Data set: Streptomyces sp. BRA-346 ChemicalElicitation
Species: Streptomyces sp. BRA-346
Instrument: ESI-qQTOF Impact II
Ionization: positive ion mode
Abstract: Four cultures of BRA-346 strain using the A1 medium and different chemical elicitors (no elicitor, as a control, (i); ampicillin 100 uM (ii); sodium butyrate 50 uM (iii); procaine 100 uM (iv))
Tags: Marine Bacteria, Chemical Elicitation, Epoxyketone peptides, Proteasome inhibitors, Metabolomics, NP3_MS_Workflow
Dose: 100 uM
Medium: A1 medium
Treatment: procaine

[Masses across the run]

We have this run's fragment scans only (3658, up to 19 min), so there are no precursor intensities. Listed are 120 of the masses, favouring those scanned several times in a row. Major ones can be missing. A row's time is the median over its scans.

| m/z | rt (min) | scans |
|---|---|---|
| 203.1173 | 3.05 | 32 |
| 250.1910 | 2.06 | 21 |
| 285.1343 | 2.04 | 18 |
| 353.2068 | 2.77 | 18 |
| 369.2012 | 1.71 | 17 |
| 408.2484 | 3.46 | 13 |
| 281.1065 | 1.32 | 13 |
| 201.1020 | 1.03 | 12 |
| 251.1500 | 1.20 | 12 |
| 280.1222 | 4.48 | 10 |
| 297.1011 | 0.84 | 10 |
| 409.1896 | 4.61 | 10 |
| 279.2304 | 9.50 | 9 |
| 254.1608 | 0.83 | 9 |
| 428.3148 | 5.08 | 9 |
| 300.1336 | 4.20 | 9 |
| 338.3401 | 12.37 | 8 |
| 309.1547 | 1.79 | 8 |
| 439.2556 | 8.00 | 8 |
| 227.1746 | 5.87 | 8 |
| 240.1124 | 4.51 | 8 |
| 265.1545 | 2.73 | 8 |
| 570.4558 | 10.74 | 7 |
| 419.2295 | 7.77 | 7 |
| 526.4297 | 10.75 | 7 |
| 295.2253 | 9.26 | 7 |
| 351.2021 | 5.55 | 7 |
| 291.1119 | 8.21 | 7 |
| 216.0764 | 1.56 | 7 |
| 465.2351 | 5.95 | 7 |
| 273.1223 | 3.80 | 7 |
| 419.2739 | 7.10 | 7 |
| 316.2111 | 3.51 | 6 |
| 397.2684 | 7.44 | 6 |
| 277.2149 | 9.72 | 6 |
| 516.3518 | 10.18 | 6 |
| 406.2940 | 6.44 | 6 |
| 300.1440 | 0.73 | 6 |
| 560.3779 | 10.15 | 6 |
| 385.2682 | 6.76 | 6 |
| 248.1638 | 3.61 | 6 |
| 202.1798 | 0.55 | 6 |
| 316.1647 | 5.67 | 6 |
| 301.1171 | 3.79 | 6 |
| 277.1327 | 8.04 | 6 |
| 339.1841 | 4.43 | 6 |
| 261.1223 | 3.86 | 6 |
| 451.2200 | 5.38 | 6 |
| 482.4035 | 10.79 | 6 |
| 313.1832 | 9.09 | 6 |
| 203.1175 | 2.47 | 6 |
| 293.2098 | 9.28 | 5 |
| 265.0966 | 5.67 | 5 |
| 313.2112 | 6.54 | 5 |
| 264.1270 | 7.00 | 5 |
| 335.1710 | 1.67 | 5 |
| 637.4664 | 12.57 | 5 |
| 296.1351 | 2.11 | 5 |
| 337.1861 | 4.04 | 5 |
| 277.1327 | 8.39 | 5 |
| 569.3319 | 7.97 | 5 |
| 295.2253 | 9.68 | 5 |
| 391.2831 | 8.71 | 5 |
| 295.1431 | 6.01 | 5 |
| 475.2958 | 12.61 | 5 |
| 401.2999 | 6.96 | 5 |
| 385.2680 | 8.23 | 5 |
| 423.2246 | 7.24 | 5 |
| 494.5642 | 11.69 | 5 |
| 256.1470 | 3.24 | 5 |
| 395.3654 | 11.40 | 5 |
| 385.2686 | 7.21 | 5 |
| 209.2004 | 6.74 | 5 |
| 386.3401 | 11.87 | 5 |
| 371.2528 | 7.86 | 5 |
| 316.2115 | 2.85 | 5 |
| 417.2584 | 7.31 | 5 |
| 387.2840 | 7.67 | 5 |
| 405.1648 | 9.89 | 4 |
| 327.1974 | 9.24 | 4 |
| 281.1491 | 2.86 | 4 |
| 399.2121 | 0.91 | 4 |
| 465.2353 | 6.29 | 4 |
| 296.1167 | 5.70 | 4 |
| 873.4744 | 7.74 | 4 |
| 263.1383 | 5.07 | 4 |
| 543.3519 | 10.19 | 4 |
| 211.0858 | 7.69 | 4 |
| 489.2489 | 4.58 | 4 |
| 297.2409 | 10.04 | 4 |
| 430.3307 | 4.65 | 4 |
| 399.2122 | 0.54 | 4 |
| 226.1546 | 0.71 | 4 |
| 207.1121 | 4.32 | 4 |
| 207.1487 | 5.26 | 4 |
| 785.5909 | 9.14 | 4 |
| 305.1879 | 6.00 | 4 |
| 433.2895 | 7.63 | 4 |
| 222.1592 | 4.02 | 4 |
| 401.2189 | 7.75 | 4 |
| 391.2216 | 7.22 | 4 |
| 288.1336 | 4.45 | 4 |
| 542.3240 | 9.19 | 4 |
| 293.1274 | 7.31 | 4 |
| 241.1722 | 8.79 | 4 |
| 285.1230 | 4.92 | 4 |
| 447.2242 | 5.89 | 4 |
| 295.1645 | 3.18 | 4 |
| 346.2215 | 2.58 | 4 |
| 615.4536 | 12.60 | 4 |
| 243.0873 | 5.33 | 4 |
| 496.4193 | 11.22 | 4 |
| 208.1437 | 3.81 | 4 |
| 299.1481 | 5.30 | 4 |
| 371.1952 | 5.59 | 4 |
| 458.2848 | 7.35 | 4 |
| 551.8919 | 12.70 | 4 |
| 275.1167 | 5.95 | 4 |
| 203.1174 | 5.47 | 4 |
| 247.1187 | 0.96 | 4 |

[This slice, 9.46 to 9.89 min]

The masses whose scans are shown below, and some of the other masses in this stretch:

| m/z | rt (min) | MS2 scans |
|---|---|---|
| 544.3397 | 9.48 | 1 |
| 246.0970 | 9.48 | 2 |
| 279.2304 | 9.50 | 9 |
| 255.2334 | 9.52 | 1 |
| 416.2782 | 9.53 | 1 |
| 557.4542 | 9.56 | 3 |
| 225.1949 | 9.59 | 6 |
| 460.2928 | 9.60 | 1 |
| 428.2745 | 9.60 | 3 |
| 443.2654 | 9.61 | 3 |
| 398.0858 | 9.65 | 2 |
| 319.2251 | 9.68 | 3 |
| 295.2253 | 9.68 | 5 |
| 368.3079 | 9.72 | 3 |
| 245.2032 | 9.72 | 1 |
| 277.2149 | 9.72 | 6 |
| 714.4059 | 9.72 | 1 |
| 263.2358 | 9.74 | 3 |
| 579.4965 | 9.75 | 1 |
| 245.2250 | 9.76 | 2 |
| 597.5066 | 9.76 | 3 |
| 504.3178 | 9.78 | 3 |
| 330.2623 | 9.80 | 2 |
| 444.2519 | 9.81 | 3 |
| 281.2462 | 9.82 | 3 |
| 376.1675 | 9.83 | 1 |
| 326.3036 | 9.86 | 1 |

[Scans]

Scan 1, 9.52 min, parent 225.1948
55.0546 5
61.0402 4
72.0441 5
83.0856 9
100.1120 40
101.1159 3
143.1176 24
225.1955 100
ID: C13H24N2O, seen as [M+H]+; assigned to Dicyclohexylurea, O=C(NC1CCCCC1)NC1CCCCC1. Class: Organic carbonic acids and derivatives.
Peak formulas, by exact mass:
55.0546 C4H7+ loss of C9H18N2O
72.0441 C3H6NO+ loss of C10H19N
83.0856 C6H11+ loss of C7H14N2O
100.1120 C6H14N+ loss of C7H11NO
143.1176 C7H15N2O+ loss of C6H10
225.1955 C13H25N2O+ (precursor)
Chance of each structure for C13H24N2O [M+H]+:
Dicyclohexylurea, O=C(NC1CCCCC1)NC1CCCCC1 0.98
not listed 0.02

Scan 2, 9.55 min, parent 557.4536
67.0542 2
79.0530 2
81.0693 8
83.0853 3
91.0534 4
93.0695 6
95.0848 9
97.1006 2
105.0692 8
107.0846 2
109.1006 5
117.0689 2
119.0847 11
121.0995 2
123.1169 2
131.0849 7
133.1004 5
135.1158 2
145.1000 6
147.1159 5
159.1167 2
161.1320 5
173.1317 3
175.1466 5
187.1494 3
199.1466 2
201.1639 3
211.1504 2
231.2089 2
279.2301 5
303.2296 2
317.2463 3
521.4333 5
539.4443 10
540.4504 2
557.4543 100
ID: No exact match. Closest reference: DG 36:6 ([M+H]+ 613.4827), shifted by -56.0262 (-C3H4O). Ion C36H61O4+, neutral C36H60O4. The link is tentative.
Peak formulas, by exact mass:
67.0542 C5H7+
79.0530 C6H7+
81.0693 C6H9+
83.0853 C6H11+
91.0534 C7H7+
93.0695 C7H9+
95.0848 C7H11+
97.1006 C7H13+
105.0692 C8H9+
107.0846 C8H11+
109.1006 C8H13+
117.0689 C9H9+
119.0847 C9H11+
123.1169 C9H15+
131.0849 C10H11+
133.1004 C10H13+
135.1158 C10H15+
145.1000 C11H13+
147.1159 C11H15+
159.1167 C12H15+
161.1320 C12H17+
173.1317 C13H17+
175.1466 C13H19+
199.1466 C15H19+
201.1639 C15H21+
279.2301 C18H31O2+
557.4543 C36H61O4+ (precursor)

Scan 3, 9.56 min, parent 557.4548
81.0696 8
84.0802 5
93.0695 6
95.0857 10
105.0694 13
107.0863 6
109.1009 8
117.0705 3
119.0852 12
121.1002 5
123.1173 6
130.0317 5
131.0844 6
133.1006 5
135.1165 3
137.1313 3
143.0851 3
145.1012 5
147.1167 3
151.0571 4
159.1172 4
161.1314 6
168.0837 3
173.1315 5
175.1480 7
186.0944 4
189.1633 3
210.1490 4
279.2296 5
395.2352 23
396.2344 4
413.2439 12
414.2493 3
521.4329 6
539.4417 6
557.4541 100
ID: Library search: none. No formula scored well. Precursor loses 2 H2O to 521.4329. Low-mass fragments fit 159.1172 C12H15+, 147.1167 C11H15+, 145.1012 C11H13+, 143.0851 C11H11+, 135.1165 C10H15+, 133.1006 C10H13+, 123.1173 C9H15+, 119.0852 C9H11+, 117.0705 C9H9+, 109.1009 C8H13+, 107.0863 C8H11+, 105.0694 C8H9+, 95.0857 C7H11+, 93.0695 C7H9+, 84.0802 C5H10N+, 81.0696 C6H9+.

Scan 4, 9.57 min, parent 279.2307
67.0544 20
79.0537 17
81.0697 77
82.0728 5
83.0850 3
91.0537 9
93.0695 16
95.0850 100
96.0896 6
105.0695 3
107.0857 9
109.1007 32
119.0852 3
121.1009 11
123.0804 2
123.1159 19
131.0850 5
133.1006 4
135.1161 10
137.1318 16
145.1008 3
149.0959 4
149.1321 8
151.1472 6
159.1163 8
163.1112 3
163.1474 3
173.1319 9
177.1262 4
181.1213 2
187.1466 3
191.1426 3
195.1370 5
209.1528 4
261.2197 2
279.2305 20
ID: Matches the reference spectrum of FA 18:3: C18H30O2, ion [M+H]+. (fatty acid).
Peak formulas, by exact mass:
67.0544 C5H7+
79.0537 C6H7+
81.0697 C6H9+ loss of C12H22O2
83.0850 C6H11+ loss of C12H20O2
91.0537 C7H7+ loss of C11H24O2
93.0695 C7H9+ loss of C11H22O2
95.0850 C7H11+ loss of C11H20O2
105.0695 C8H9+ loss of C10H22O2
107.0857 C8H11+ loss of C10H20O2
109.1007 C8H13+ loss of C10H18O2
119.0852 C9H11+ loss of C9H20O2
121.1009 C9H13+ loss of C9H18O2
123.0804 C8H11O+ loss of C10H20O
123.1159 C9H15+ loss of C9H16O2
131.0850 C10H11+
133.1006 C10H13+ loss of C8H18O2
135.1161 C10H15+ loss of C8H16O2
137.1318 C10H17+ loss of C8H14O2
145.1008 C11H13+
149.0959 C10H13O+ loss of C8H18O
149.1321 C11H17+ loss of C7H14O2
151.1472 C11H19+ loss of C7H12O2
163.1112 C11H15O+ loss of C7H16O
163.1474 C12H19+ loss of C6H12O2
177.1262 C12H17O+ loss of C6H14O
181.1213 C11H17O2+ loss of C7H14
191.1426 C13H19O+ loss of C5H12O
195.1370 C12H19O2+ loss of C6H12
209.1528 C13H21O2+ loss of C5H10
261.2197 C18H29O+ loss of H2O
279.2305 C18H31O2+ (precursor)

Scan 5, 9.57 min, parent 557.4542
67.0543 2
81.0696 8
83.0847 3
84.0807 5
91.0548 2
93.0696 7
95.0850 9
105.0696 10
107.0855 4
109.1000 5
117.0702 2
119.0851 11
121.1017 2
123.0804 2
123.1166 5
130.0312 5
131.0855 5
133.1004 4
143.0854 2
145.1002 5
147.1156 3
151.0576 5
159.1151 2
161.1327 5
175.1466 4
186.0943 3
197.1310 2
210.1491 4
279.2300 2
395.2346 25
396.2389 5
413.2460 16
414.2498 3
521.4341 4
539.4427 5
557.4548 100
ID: Comes out with scan 4, and the two masses fit one molecule, C18H30O2, as [M+H]+ there and [2M+H]+ here. Without that clue: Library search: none. No formula scored well. Precursor loses H2O to 539.4427, 2 H2O to 521.4341. Low-mass fragments fit 161.1327 C12H17+, 145.1002 C11H13+, 143.0854 C11H11+, 133.1004 C10H13+, 131.0855 C10H11+, 123.1166 C9H15+, 121.1017 C9H13+, 119.0851 C9H11+, 117.0702 C9H9+, 107.0855 C8H11+, 105.0696 C8H9+, 95.0850 C7H11+, 93.0696 C7H9+, 91.0548 C7H7+, 84.0807 C5H10N+, 83.0847 C6H11+, 81.0696 C6H9+, 67.0543 C5H7+.

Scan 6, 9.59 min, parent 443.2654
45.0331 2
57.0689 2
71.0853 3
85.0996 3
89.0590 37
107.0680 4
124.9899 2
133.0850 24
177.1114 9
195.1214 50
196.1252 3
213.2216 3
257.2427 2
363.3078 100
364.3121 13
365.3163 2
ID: Likely CCCCCCCCCCCCOCCOCCOCCOCCOS(=O)(=O)O or a close isomer (C20H42O8S, [M+H]+). Class: Organic sulfuric acids and derivatives.
Peak formulas, by exact mass:
89.0590 C4H9O2+
133.0850 C6H13O3+
177.1114 C8H17O4+
195.1214 C8H19O5+
363.3078 C20H43O5+ loss of SO3

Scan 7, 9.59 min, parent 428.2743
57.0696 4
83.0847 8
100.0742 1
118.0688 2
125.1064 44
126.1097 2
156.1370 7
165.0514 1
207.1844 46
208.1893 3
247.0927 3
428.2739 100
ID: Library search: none. No formula scored well. Low-mass fragments fit 125.1064 C7H13N2+, 83.0847 C6H11+, 57.0696 C4H9+.

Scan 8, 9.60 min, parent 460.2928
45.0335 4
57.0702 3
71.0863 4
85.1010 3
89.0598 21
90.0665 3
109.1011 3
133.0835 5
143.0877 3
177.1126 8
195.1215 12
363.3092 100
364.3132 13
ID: Elutes with scan 6, and together they fit one molecule, C20H42O8S, as [M+H]+ there and [M+NH4]+ here. Tentatively CCCCCCCCCCCCOCCOCCOCCOCCOS(=O)(=O)O or a related isomer (C20H42O8S, [M+NH4]+). Class: Organic sulfuric acids and derivatives.
Peak formulas, by exact mass:
45.0335 C2H5O+
89.0598 C4H9O2+
177.1126 C8H17O4+
195.1215 C8H19O5+
363.3092 C20H43O5+ loss of H3NO3S

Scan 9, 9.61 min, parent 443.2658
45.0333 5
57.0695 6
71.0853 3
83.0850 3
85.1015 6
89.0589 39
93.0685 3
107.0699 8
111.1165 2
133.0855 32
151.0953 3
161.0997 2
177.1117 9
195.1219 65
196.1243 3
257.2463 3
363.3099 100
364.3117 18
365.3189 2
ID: Likely CCCCCCCCCCCCOCCOCCOCCOCCOS(=O)(=O)O or a close isomer (C20H42O8S, [M+H]+). Class: Organic sulfuric acids and derivatives.
Peak formulas, by exact mass:
45.0333 C2H5O+
57.0695 C4H9+
85.1015 C6H13+
89.0589 C4H9O2+
107.0699 C4H11O3+
133.0855 C6H13O3+
177.1117 C8H17O4+
195.1219 C8H19O5+
363.3099 C20H43O5+ loss of SO3

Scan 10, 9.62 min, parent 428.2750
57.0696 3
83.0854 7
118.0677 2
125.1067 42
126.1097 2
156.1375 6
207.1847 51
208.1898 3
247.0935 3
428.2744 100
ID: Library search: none. Ranked ion formulas (unconfirmed): C21H38N3O6+, score 0.12. Low-mass fragments fit 125.1067 C7H13N2+, 83.0854 C6H11+, 57.0696 C4H9+.

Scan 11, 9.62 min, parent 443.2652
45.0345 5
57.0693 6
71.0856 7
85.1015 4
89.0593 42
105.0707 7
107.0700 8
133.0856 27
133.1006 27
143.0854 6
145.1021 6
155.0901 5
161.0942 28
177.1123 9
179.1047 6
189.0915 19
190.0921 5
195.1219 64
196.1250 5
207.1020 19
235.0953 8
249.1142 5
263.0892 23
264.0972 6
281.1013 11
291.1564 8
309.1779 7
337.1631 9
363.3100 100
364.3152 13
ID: Tentatively CCCCCCCCCCCCOCCOCCOCCOCCOS(=O)(=O)O or a related isomer (C20H42O8S, [M+H]+). Class: Organic sulfuric acids and derivatives. This scan alone may not settle the call.
Peak formulas, by exact mass:
45.0345 C2H5O+
57.0693 C4H9+
71.0856 C5H11+
85.1015 C6H13+
89.0593 C4H9O2+
105.0707 C8H9+
107.0700 C4H11O3+
133.0856 C6H13O3+
133.1006 C10H13+
143.0854 C11H11+
177.1123 C8H17O4+
189.0915 C12H13O2+
195.1219 C8H19O5+
207.1020 C12H15O3+
363.3100 C20H43O5+ loss of SO3

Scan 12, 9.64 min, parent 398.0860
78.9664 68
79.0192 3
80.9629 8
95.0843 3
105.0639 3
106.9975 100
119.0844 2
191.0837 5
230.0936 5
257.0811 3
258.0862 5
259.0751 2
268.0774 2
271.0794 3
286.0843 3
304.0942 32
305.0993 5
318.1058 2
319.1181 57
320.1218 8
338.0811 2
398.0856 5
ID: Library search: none. Ranked ion formulas (unconfirmed): C21H20NO3S2+, score 0.50. The first would be C21H19NO3S2 as [M+H]+. Under C21H20NO3S2+: peaks explained: 191.0837 C15H11+, 106.9975 C3H7S2+, 80.9629 HO3S+, 78.9664 CH3S2+.

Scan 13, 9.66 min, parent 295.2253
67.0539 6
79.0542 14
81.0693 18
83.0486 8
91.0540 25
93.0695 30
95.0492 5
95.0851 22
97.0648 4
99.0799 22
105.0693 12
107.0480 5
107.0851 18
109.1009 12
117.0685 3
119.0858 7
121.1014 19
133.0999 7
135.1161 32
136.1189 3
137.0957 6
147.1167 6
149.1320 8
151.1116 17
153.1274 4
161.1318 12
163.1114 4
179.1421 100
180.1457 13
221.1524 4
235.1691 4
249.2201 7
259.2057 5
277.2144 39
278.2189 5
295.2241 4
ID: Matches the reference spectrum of FA 18:3;O: C18H30O3, ion [M+H]+. Only the carbons, unsaturation and extra oxygens of the chain are known. Class: fatty acid.
Peak formulas, by exact mass:
67.0539 C5H7+
79.0542 C6H7+
81.0693 C6H9+
83.0486 C5H7O+
91.0540 C7H7+
93.0695 C7H9+
95.0492 C6H7O+
95.0851 C7H11+
97.0648 C6H9O+ loss of C12H22O2
99.0799 C6H11O+ loss of C12H20O2
105.0693 C8H9+ loss of C10H22O3
107.0480 C7H7O+ loss of C11H24O2
107.0851 C8H11+ loss of C10H20O3
109.1009 C8H13+ loss of C10H18O3
119.0858 C9H11+ loss of C9H20O3
121.1014 C9H13+ loss of C9H18O3
133.0999 C10H13+ loss of C8H18O3
135.1161 C10H15+ loss of C8H16O3
137.0957 C9H13O+ loss of C9H18O2
147.1167 C11H15+ loss of C7H16O3
149.1320 C11H17+ loss of C7H14O3
151.1116 C10H15O+ loss of C8H16O2
161.1318 C12H17+ loss of C6H14O3
163.1114 C11H15O+ loss of C7H16O2
179.1421 C12H19O+ loss of C6H12O2
235.1691 C15H23O2+ loss of C3H8O
277.2144 C18H29O2+ loss of H2O
295.2241 C18H31O3+ (precursor)

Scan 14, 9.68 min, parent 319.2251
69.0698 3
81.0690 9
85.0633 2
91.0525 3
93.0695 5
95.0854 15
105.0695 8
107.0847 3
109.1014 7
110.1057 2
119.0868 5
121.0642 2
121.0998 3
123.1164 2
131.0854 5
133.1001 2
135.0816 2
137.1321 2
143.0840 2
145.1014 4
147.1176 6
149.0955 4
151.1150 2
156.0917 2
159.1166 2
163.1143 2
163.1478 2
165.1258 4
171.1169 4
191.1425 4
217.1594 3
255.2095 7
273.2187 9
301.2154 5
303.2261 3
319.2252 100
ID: Composition C20H31O3+; not identified further.
Peak formulas, by exact mass:
69.0698 C5H9+
81.0690 C6H9+
85.0633 C5H9O+
93.0695 C7H9+
95.0854 C7H11+
105.0695 C8H9+
107.0847 C8H11+
109.1014 C8H13+
121.0642 C8H9O+ loss of C12H22O2
121.0998 C9H13+ loss of C11H18O3
123.1164 C9H15+ loss of C11H16O3
131.0854 C10H11+ loss of C10H20O3
133.1001 C10H13+ loss of C10H18O3
137.1321 C10H17+ loss of C10H14O3
143.0840 C11H11+ loss of C9H20O3
145.1014 C11H13+ loss of C9H18O3
147.1176 C11H15+ loss of C9H16O3
149.0955 C10H13O+ loss of C10H18O2
156.0917 C12H12+•
159.1166 C12H15+ loss of C8H16O3
163.1478 C12H19+ loss of C8H12O3
165.1258 C11H17O+ loss of C9H14O2
171.1169 C13H15+ loss of C7H16O3
191.1425 C13H19O+ loss of C7H12O2
217.1594 C15H21O+ loss of C5H10O2
255.2095 C19H27+ loss of CH2O2 + H2O
273.2187 C19H29O+ loss of CH2O2
301.2154 C20H29O2+ loss of H2O
319.2252 C20H31O3+ (precursor)

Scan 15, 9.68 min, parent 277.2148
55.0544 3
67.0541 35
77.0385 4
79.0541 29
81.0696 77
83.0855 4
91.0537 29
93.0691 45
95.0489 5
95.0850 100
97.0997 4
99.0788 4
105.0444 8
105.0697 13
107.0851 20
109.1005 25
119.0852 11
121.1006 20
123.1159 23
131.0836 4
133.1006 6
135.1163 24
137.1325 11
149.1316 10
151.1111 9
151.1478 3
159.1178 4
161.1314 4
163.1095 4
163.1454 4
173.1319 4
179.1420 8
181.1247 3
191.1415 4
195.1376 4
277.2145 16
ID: Appears at about the same time as scan 13, and the two masses fit one molecule, C18H30O3, as [M+H]+ there and [M+H-H2O]+ here. The ion is then C18H29O2+.
Peak formulas, by exact mass:
67.0541 C5H7+
79.0541 C6H7+ loss of C12H22O2
81.0696 C6H9+ loss of C12H20O2
91.0537 C7H7+ loss of C11H22O2
93.0691 C7H9+ loss of C11H20O2
95.0489 C6H7O+ loss of C12H22O
95.0850 C7H11+ loss of C11H18O2
105.0697 C8H9+ loss of C10H20O2
107.0851 C8H11+ loss of C10H18O2
109.1005 C8H13+ loss of C10H16O2
119.0852 C9H11+ loss of C9H18O2
121.1006 C9H13+ loss of C9H16O2
123.1159 C9H15+ loss of C9H14O2
133.1006 C10H13+ loss of C8H16O2
135.1163 C10H15+ loss of C8H14O2
137.1325 C10H17+ loss of C8H12O2
149.1316 C11H17+ loss of C7H12O2
151.1111 C10H15O+ loss of C8H14O
161.1314 C12H17+ loss of C6H12O2
179.1420 C12H19O+ loss of C6H10O
277.2145 C18H29O2+ (precursor)

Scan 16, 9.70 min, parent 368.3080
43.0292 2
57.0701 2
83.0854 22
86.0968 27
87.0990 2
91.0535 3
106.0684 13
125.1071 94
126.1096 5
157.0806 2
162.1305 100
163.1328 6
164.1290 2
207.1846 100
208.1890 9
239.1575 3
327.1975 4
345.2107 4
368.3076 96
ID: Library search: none. Ranked ion formulas (unconfirmed): C21H42N3S+, score 0.30. Low-mass fragments fit 125.1071 C7H13N2+, 86.0968 C5H12N+, 83.0854 C6H11+.

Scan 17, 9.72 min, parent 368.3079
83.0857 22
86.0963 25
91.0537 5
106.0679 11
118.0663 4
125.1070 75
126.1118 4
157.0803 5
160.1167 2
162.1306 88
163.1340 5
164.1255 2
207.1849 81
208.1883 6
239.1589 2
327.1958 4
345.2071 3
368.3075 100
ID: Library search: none. Ranked ion formulas (unconfirmed): C21H42N3S+, score 0.32. Low-mass fragments fit 125.1070 C7H13N2+, 91.0537 C7H7+, 86.0963 C5H12N+, 83.0857 C6H11+.

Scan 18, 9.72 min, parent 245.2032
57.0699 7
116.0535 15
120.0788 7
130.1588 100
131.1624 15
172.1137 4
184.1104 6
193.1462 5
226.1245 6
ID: Ion C13H29N2S+, likely [M+H]+ of C13H28N2S; structure open. Class: Thioureas.
Peak formulas, by exact mass:
57.0699 C4H9+ loss of C9H20N2S
116.0535 C5H10NS+ loss of C8H19N
130.1588 C8H20N+ loss of C5H9NS
172.1137 C9H18NS+ loss of C4H11N
Chance of each structure for C13H28N2S [M+H]+:
1,1,3-tributylthiourea, CCCCNC(=S)N(CCCC)CCCC 0.40
1,1-dibutyl-3-(2-methylpropyl)thiourea, CCCCN(CCCC)C(=S)NCC(C)C 0.06
3-butyl-1,1-bis(2-methylpropyl)thiourea, CCCCNC(=S)N(CC(C)C)CC(C)C 0.03
not listed 0.51

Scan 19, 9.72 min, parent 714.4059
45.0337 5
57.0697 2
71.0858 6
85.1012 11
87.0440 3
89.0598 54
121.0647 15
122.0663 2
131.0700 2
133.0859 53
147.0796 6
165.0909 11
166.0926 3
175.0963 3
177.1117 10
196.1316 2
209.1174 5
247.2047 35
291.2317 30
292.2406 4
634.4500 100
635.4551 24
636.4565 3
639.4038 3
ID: Composition C33H64NO13S+; not identified further. Class: Phenol ethers.
Peak formulas, by exact mass:
45.0337 C2H5O+
71.0858 C5H11+
85.1012 C6H13+
89.0598 C4H9O2+
121.0647 C8H9O+
133.0859 C6H13O3+
147.0796 C10H11O+
165.0909 C10H13O2+
177.1117 C8H17O4+
209.1174 C12H17O3+
247.2047 C17H27O+
291.2317 C19H31O2+
634.4500 C33H64NO10+ loss of SO3

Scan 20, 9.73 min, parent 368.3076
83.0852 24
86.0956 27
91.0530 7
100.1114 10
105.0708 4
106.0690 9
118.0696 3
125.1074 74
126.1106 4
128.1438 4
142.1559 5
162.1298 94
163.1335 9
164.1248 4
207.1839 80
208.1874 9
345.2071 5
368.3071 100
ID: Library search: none. Ranked ion formulas (unconfirmed): C21H42N3S+, score 0.71. Under C21H42N3S+: assigned ions: 207.1839 C13H23N2+, 162.1298 C8H20NS+, 128.1438 C8H18N+, 125.1074 C7H13N2+, 106.0690 C4H12NS+, 105.0708 C8H9+, 100.1114 C6H14N+, 91.0530 C7H7+, 86.0956 C5H12N+, 83.0852 C6H11+.

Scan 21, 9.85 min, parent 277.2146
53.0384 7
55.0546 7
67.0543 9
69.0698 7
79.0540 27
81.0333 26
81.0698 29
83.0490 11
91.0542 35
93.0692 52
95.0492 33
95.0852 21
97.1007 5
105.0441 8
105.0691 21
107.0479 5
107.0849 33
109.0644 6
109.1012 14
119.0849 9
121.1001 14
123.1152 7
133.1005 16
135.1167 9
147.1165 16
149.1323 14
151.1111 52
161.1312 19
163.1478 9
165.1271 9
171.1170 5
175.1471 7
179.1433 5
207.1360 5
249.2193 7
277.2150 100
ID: Comes out with scan 13, and the two masses fit one molecule, C18H30O3, as [M+H]+ there and [M+H-H2O]+ here. A weak lead: FA 18:3;O, C18H30O3, [M+H-H2O]+.
Peak formulas, by exact mass:
53.0384 C4H5+
55.0546 C4H7+
67.0543 C5H7+
69.0698 C5H9+
79.0540 C6H7+ loss of C12H22O2
81.0333 C5H5O+ loss of C13H24O
81.0698 C6H9+ loss of C12H20O2
83.0490 C5H7O+ loss of C13H22O
91.0542 C7H7+ loss of C11H22O2
93.0692 C7H9+ loss of C11H20O2
95.0492 C6H7O+ loss of C12H22O
95.0852 C7H11+ loss of C11H18O2
97.1007 C7H13+ loss of C11H16O2
105.0691 C8H9+ loss of C10H20O2
107.0479 C7H7O+ loss of C11H22O
107.0849 C8H11+ loss of C10H18O2
109.0644 C7H9O+ loss of C11H20O
109.1012 C8H13+ loss of C10H16O2
119.0849 C9H11+ loss of C9H18O2
121.1001 C9H13+ loss of C9H16O2
123.1152 C9H15+ loss of C9H14O2
133.1005 C10H13+ loss of C8H16O2
135.1167 C10H15+ loss of C8H14O2
147.1165 C11H15+ loss of C7H14O2
149.1323 C11H17+ loss of C7H12O2
151.1111 C10H15O+ loss of C8H14O
161.1312 C12H17+ loss of C6H12O2
163.1478 C12H19+ loss of C6H10O2
165.1271 C11H17O+ loss of C7H12O
175.1471 C13H19+ loss of C5H10O2
179.1433 C12H19O+ loss of C6H10O
207.1360 C13H19O2+ loss of C5H10
249.2193 C17H29O+ loss of CO
277.2150 C18H29O2+ (precursor)

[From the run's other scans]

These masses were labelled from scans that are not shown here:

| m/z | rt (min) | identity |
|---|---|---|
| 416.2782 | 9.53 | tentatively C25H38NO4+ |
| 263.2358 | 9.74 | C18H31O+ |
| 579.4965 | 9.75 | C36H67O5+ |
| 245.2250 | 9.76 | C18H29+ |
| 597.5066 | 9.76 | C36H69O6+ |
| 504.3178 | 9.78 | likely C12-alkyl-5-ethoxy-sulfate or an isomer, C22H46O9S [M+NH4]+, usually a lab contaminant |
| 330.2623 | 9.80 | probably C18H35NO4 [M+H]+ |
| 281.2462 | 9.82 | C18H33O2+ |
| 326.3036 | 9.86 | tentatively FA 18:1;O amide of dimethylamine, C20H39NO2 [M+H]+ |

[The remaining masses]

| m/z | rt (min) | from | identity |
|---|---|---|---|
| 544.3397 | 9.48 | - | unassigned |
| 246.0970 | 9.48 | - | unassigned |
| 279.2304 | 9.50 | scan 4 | putatively FA 18:3, C18H30O2 [M+H]+ |
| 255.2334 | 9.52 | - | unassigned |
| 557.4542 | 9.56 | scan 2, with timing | probably [2M+H]+ of the molecule that gives 279.2304 (putatively FA 18:3) |
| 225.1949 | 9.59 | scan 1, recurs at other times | Dicyclohexylurea, C13H24N2O [M+H]+, usually a lab contaminant (perhaps background, or a peak's tail) |
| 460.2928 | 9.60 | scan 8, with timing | probably [M+NH4]+ of the molecule that gives 443.2654 (likely CCCCCCCCCCCCOCCOCCOCCOCCOS(=O)(=O)O or an isomer), usually a lab contaminant |
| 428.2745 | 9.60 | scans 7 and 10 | unassigned |
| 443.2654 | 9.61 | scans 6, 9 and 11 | likely CCCCCCCCCCCCOCCOCCOCCOCCOS(=O)(=O)O or an isomer, C20H42O8S [M+H]+, usually a lab contaminant |
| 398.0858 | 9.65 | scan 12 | unassigned |
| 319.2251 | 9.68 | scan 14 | C20H31O3+ |
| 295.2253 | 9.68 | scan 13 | putatively FA 18:3;O, C18H30O3 [M+H]+ |
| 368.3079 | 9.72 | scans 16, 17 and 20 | unassigned |
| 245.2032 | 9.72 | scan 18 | probably C13H28N2S [M+H]+ |
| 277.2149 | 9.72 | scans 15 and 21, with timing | probably [M+H-H2O]+ of the molecule that gives 295.2253 (putatively FA 18:3;O) |
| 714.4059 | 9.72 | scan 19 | C33H64NO13S+ |
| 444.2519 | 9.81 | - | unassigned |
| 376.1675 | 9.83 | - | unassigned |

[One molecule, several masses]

- At 9.50 min, 2 masses probably come from one molecule, putatively FA 18:3 (C18H30O2): 279.2304 [M+H]+ and 557.4542 [2M+H]+.
- At 9.61 min, 2 masses probably come from one molecule, likely CCCCCCCCCCCCOCCOCCOCCOCCOS(=O)(=O)O or an isomer (C20H42O8S), usually a lab contaminant: 443.2654 [M+H]+ and 460.2928 [M+NH4]+.
- At 9.68 min, 2 masses probably come from one molecule, putatively FA 18:3;O (C18H30O3): 295.2253 [M+H]+ and 277.2149 [M+H-H2O]+.